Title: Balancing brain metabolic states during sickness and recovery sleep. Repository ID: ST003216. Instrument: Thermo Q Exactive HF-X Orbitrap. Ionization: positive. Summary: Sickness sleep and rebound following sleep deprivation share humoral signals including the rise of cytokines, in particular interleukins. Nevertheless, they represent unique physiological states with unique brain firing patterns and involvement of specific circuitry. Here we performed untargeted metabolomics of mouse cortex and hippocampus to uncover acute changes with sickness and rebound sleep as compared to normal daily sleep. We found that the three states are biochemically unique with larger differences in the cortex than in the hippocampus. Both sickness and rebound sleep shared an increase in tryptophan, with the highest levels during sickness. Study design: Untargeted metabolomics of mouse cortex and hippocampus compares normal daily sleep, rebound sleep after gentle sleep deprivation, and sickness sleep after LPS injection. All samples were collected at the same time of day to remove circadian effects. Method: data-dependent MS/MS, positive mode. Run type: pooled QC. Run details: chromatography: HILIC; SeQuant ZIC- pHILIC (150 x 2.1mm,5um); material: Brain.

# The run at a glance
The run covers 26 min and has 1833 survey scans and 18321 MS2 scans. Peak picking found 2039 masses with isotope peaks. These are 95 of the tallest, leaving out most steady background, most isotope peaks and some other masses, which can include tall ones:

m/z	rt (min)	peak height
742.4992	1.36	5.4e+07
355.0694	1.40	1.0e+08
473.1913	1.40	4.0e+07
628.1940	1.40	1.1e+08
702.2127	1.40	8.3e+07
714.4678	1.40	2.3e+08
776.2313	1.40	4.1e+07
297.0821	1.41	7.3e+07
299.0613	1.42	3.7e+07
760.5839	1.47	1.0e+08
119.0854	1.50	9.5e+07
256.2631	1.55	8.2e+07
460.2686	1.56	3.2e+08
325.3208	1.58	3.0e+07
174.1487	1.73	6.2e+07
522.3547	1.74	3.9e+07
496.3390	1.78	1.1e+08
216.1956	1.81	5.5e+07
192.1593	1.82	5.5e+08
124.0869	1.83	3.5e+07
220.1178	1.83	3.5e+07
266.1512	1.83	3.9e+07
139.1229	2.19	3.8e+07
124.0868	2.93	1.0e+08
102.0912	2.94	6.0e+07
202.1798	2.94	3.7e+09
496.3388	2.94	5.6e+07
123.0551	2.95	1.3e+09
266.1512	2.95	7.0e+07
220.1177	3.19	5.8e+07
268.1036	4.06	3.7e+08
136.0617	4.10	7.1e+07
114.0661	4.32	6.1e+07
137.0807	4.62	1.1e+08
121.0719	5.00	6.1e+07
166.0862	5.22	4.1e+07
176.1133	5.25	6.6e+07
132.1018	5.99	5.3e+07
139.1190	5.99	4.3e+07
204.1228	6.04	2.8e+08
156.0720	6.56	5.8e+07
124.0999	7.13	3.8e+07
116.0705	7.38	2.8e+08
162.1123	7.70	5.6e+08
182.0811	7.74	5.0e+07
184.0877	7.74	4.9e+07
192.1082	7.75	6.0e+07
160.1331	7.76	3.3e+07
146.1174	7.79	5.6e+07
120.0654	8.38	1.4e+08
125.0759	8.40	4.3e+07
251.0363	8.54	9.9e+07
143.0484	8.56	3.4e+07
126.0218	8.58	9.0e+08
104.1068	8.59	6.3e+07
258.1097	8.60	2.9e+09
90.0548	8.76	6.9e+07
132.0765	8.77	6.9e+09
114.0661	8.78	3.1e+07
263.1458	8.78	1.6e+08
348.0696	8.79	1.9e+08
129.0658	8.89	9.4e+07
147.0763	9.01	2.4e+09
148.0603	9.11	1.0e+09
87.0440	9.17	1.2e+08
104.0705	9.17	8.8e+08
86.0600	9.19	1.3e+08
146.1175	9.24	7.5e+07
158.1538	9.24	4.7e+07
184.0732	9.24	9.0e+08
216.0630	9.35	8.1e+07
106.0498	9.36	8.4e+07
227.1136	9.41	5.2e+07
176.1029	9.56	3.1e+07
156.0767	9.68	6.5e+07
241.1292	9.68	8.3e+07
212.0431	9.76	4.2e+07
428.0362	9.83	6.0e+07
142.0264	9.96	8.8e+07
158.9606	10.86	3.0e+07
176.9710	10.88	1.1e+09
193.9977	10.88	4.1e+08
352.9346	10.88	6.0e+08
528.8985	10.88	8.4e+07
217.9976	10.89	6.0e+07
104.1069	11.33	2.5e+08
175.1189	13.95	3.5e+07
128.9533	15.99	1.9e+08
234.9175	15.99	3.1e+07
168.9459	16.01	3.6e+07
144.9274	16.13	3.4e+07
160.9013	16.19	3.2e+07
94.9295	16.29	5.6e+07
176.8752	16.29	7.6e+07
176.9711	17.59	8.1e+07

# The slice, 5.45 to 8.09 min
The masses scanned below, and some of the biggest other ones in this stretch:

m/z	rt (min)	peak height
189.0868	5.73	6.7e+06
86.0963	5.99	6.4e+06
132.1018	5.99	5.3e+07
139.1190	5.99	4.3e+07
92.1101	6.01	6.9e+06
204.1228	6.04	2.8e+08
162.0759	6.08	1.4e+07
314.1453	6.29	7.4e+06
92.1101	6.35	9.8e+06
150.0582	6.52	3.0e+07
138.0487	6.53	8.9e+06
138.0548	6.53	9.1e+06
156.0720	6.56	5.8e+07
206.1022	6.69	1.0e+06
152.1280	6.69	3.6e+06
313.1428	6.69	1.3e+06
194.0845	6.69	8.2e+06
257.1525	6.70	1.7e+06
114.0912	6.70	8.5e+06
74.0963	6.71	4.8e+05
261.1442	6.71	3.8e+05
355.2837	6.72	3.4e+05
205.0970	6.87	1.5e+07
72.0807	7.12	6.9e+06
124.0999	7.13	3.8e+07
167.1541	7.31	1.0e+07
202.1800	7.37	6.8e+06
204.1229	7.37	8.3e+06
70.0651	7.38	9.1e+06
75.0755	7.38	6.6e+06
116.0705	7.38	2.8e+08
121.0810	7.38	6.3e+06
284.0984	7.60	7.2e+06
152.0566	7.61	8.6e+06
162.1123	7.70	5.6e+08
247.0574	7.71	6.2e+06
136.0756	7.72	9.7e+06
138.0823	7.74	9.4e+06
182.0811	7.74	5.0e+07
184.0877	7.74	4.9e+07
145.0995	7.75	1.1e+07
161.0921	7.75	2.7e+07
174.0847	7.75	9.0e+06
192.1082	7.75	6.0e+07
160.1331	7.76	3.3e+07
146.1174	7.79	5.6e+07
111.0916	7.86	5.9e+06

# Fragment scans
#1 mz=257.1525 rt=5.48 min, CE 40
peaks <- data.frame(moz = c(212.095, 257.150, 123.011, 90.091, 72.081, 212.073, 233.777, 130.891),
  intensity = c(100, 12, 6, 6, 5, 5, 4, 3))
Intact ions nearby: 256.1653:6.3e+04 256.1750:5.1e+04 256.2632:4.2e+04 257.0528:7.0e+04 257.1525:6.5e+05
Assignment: Mass differences fit C2H7N to 212.095. Low-mass fragments fit 90.091 C4H12NO+, 72.081 C4H10N+.

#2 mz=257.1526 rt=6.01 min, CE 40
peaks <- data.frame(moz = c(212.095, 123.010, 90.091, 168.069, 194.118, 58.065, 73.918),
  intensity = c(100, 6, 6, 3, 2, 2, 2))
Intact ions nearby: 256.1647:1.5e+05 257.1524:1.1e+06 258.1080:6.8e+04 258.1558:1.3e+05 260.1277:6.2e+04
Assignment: Mass differences fit C2H7N to 212.095. Low-mass fragments fit 90.091 C4H12NO+.

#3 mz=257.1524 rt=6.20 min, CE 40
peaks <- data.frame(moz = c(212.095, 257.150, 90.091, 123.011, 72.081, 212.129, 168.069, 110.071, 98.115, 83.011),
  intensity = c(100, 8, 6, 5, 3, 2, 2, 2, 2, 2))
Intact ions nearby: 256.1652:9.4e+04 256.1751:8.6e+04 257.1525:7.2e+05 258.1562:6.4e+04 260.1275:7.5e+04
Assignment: Mass differences fit C2H7N to 212.095. Low-mass fragments fit 90.091 C4H12NO+.

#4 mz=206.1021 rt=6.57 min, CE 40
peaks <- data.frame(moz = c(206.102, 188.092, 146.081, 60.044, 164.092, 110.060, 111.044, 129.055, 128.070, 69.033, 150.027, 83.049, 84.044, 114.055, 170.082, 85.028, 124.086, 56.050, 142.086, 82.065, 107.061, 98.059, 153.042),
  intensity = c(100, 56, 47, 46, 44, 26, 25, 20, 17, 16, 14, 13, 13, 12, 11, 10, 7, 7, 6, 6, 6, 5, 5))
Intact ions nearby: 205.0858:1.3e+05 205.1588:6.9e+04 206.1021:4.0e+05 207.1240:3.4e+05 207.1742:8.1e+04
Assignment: Assigned ions: 188.092 C8H14NO4+, 146.081 C6H12NO3+, 60.044 C2H6NO+. C8H16NO5+; most likely C8H15NO5 as [M+H]+. No structure assigned. (p = 0.85). Class: Organooxygen compounds.
Chance of each structure: 1-Deoxy-N-acetylglucosamine, CC(=O)NC1COC(CO)C(O)C1O as [M+H]+: 0.24; N-(1,3,4,5,6-pentahydroxyhexan-2-yl)acetamide, CC(=O)NC(CO)C(O)C(O)C(O)CO as [M+H-H2O]+: 0.08; CC(=O)NC1C(O)COC(CO)C1O as [M+H]+: 0.07; CC(=O)NCC1OC(CO)C(O)C1O as [M+H]+: 0.06; CC(=O)NC1COC(C(O)CO)C1O as [M+H]+: 0.05; other: 0.50

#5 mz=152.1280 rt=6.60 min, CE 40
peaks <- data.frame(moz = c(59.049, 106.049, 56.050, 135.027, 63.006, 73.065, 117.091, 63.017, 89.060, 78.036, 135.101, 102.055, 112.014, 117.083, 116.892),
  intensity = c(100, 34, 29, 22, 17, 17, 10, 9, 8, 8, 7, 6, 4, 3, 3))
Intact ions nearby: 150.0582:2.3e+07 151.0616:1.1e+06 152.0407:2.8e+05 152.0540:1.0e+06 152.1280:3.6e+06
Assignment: Fragment formulas: 117.091 C6H13O2+, 89.060 C4H9O2+, 73.065 C4H9O+, 59.049 C3H7O+. The ion is C6H18NO3+. (p = 0.99) Class: Organooxygen compounds.

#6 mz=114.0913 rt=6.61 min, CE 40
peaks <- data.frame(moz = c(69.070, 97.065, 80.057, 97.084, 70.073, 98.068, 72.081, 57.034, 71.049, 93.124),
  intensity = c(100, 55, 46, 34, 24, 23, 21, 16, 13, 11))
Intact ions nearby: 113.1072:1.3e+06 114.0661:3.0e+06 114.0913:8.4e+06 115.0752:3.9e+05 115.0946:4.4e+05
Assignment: Mass differences fit NH3 to 97.065, C2H2O to 72.081, CH3NO to 69.070. Assigned ions: 97.065 C6H9O+, 69.070 C5H9+. C6H12NO+; most likely C6H11NO as [M+H]+. No structure assigned. (p = 0.85)

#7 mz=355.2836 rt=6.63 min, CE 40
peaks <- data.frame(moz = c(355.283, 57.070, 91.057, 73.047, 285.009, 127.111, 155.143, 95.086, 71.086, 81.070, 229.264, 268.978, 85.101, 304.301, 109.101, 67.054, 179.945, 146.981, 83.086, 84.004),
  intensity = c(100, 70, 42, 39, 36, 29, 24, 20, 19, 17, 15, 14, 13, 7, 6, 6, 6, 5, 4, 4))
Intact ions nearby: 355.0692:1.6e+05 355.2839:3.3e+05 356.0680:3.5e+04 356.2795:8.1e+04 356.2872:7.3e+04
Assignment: Assigned product ions: 155.143 C10H19O+, 127.111 C8H15O+, 57.070 C4H9+. Tentative composition C21H39O4+. (p = 0.70)

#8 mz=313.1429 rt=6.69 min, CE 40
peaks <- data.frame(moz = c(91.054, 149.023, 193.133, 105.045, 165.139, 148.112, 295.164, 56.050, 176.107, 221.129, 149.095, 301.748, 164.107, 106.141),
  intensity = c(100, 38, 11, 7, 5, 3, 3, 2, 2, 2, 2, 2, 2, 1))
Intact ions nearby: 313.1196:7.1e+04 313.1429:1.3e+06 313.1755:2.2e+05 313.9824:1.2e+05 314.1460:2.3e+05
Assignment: Low-mass fragments fit 105.045 C6H5N2+, 91.054 C7H7+.

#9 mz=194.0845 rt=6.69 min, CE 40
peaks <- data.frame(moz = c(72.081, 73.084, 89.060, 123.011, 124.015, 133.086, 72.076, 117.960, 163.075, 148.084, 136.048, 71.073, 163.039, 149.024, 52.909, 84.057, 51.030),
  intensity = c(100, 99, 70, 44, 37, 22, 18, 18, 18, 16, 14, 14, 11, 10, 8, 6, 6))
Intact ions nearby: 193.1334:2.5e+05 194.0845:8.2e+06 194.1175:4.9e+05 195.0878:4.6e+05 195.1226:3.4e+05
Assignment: Fragment formulas: 123.011 C3H7O3S+, 89.060 C4H9O2+, 72.081 C4H10N+. Tentative composition C7H16NO3S+. (p = 0.73)

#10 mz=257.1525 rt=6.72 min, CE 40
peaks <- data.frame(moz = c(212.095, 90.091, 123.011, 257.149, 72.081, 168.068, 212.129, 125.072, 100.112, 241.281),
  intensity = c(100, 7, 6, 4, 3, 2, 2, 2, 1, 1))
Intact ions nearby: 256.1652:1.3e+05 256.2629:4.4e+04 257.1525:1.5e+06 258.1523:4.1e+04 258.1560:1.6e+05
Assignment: Mass differences fit C2H7N to 212.095. Low-mass fragments fit 90.091 C4H12NO+.

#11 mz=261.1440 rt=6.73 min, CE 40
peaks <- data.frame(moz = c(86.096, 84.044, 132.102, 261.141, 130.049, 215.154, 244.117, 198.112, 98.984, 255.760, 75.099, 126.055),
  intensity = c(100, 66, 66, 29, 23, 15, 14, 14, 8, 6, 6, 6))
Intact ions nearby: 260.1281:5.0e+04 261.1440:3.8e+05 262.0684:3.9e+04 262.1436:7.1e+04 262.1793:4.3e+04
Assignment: Diagnostic: 86.096 leucine/isoleucine immonium. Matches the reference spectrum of gamma-Glutamylleucine. Formula C11H20N2O5, ion [M+H]+, structure CC(C)CC(N=C(O)CCC(N)C(=O)O)C(=O)O. Stereochemistry is not determined. (Carboxylic acids and derivatives)

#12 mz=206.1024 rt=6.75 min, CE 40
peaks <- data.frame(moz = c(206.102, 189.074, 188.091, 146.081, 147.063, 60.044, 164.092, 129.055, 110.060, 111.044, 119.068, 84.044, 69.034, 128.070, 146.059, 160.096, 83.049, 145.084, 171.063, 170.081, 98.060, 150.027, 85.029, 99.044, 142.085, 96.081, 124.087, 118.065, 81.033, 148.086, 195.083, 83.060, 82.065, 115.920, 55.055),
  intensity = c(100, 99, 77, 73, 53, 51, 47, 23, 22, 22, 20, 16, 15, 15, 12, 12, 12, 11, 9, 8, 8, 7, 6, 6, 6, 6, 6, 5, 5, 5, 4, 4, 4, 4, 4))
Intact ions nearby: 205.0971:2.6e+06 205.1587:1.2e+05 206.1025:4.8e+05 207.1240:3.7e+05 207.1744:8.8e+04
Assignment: Mass differences fit H2O to 188.091, C2H2O to 164.092, C2H4O2 to 146.081, C6H10O4 to 60.044. Peaks explained: 188.091 C8H14NO4+, 146.081 C6H12NO3+, 60.044 C2H6NO+. The ion is C8H16NO5+. (p = 0.95).
Chance of each structure: 1-Deoxy-N-acetylglucosamine, CC(=O)NC1COC(CO)C(O)C1O as [M+H]+: 0.28; N-(1,3,4,5,6-pentahydroxyhexan-2-yl)acetamide, CC(=O)NC(CO)C(O)C(O)C(O)CO as [M+H-H2O]+: 0.16; CC(=O)NC1C(O)COC(CO)C1O as [M+H]+: 0.06; other: 0.50

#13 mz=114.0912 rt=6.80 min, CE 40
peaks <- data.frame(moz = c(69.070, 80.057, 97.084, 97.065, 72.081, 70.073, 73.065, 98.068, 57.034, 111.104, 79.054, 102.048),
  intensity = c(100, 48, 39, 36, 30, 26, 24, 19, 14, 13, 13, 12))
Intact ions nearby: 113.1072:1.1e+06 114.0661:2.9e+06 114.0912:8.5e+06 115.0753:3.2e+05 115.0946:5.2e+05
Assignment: Mass differences fit NH3 to 97.065, H2O + NH3 to 79.054, C2H2O to 72.081, CH3NO to 69.070. Peaks explained: 97.065 C6H9O+, 79.054 C6H7+, 73.065 C4H9O+, 72.081 C4H10N+, 69.070 C5H9+, 57.034 C3H5O+. C6H12NO+; most likely C6H11NO as [M+H]+. No structure assigned. (p = 0.85)

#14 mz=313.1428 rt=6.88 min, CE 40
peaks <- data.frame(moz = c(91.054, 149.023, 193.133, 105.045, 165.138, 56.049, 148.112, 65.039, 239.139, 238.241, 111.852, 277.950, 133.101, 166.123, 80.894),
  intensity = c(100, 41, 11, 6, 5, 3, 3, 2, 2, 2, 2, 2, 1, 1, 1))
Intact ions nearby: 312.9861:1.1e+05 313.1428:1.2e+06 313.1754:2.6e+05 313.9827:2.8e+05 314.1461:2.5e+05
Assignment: Peaks explained: 149.023 C8H5O3+, 91.054 C7H7+. [M+H]+ of C19H20O4; probably Benzyl butyl phthalate, CCCCOC(=O)c1ccccc1C(=O)OCc1ccccc1 or a near isomer. (p = 0.85) Class: Benzene and substituted derivatives.

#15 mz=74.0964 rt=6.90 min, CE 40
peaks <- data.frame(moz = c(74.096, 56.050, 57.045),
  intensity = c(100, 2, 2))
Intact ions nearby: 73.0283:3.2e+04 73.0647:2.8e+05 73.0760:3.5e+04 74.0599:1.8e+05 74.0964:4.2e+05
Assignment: Tentative composition C4H12N+.

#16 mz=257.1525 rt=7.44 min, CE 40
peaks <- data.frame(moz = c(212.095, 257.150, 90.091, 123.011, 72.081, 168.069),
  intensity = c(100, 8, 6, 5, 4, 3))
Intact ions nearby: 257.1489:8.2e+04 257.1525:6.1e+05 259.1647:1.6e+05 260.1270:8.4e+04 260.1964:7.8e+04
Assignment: Mass differences fit C2H7N to 212.095. Low-mass fragments fit 90.091 C4H12NO+.

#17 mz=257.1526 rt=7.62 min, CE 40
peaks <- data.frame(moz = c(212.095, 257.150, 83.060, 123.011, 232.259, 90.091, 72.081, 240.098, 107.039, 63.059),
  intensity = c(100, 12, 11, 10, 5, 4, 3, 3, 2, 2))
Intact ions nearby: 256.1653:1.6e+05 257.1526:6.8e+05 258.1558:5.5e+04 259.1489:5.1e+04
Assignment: Mass differences fit C2H7N to 212.095. Low-mass fragments fit 83.060 C4H7N2+.

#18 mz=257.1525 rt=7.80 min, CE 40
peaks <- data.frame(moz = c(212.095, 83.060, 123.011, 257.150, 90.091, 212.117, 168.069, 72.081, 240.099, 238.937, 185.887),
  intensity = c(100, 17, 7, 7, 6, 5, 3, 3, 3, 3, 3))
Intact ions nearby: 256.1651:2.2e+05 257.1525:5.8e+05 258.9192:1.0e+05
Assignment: Mass differences fit C2H7N to 212.095. Low-mass fragments fit 90.091 C4H12NO+, 83.060 C4H7N2+.

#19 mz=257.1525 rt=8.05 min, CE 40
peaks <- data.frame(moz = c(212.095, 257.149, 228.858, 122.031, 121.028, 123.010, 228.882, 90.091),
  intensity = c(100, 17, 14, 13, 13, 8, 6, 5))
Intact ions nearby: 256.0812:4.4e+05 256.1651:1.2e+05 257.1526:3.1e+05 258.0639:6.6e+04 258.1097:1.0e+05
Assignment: Mass differences fit C2H7N to 212.095. Low-mass fragments fit 90.091 C4H12NO+.

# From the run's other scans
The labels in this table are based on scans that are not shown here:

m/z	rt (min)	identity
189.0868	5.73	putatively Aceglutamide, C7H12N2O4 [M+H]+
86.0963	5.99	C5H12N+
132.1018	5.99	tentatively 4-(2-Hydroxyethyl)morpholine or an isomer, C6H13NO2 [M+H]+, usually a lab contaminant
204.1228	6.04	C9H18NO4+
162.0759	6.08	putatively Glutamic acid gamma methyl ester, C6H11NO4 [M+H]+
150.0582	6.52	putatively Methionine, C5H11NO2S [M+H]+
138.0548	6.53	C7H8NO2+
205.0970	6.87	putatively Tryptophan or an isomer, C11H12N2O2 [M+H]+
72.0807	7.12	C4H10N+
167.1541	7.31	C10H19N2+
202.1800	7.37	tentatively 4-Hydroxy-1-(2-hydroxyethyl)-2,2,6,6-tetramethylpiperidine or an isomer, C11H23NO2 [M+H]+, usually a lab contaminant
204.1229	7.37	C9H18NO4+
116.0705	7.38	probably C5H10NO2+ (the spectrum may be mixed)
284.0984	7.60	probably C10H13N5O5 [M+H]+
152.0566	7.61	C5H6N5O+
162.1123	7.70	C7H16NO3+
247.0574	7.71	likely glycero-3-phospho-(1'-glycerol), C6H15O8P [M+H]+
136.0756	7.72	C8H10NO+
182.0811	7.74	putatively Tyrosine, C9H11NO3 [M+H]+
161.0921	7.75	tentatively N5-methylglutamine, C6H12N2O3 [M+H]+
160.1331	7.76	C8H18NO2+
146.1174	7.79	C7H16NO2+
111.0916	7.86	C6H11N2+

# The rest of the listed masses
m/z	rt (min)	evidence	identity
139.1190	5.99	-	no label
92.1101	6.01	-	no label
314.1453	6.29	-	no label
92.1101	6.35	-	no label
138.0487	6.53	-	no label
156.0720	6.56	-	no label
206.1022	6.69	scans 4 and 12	probably C8H15NO5 [M+H]+
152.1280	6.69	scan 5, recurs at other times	C6H18NO3+ (perhaps background, or a peak's tail)
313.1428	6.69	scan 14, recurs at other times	likely Benzyl butyl phthalate or an isomer, C19H20O4 [M+H]+, usually a lab contaminant (perhaps background, or a peak's tail)
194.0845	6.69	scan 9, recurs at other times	tentatively C7H16NO3S+ (perhaps background, or a peak's tail)
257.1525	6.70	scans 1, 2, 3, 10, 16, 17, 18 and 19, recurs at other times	no label (perhaps background, or a peak's tail)
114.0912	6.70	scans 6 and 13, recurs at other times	probably C6H11NO [M+H]+ (perhaps background, or a peak's tail)
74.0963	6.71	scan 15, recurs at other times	tentatively C4H12N+ (perhaps background, or a peak's tail)
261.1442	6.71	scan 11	putatively gamma-Glutamylleucine or an isomer, C11H20N2O5 [M+H]+
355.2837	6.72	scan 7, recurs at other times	tentatively C21H39O4+ (perhaps background, or a peak's tail)
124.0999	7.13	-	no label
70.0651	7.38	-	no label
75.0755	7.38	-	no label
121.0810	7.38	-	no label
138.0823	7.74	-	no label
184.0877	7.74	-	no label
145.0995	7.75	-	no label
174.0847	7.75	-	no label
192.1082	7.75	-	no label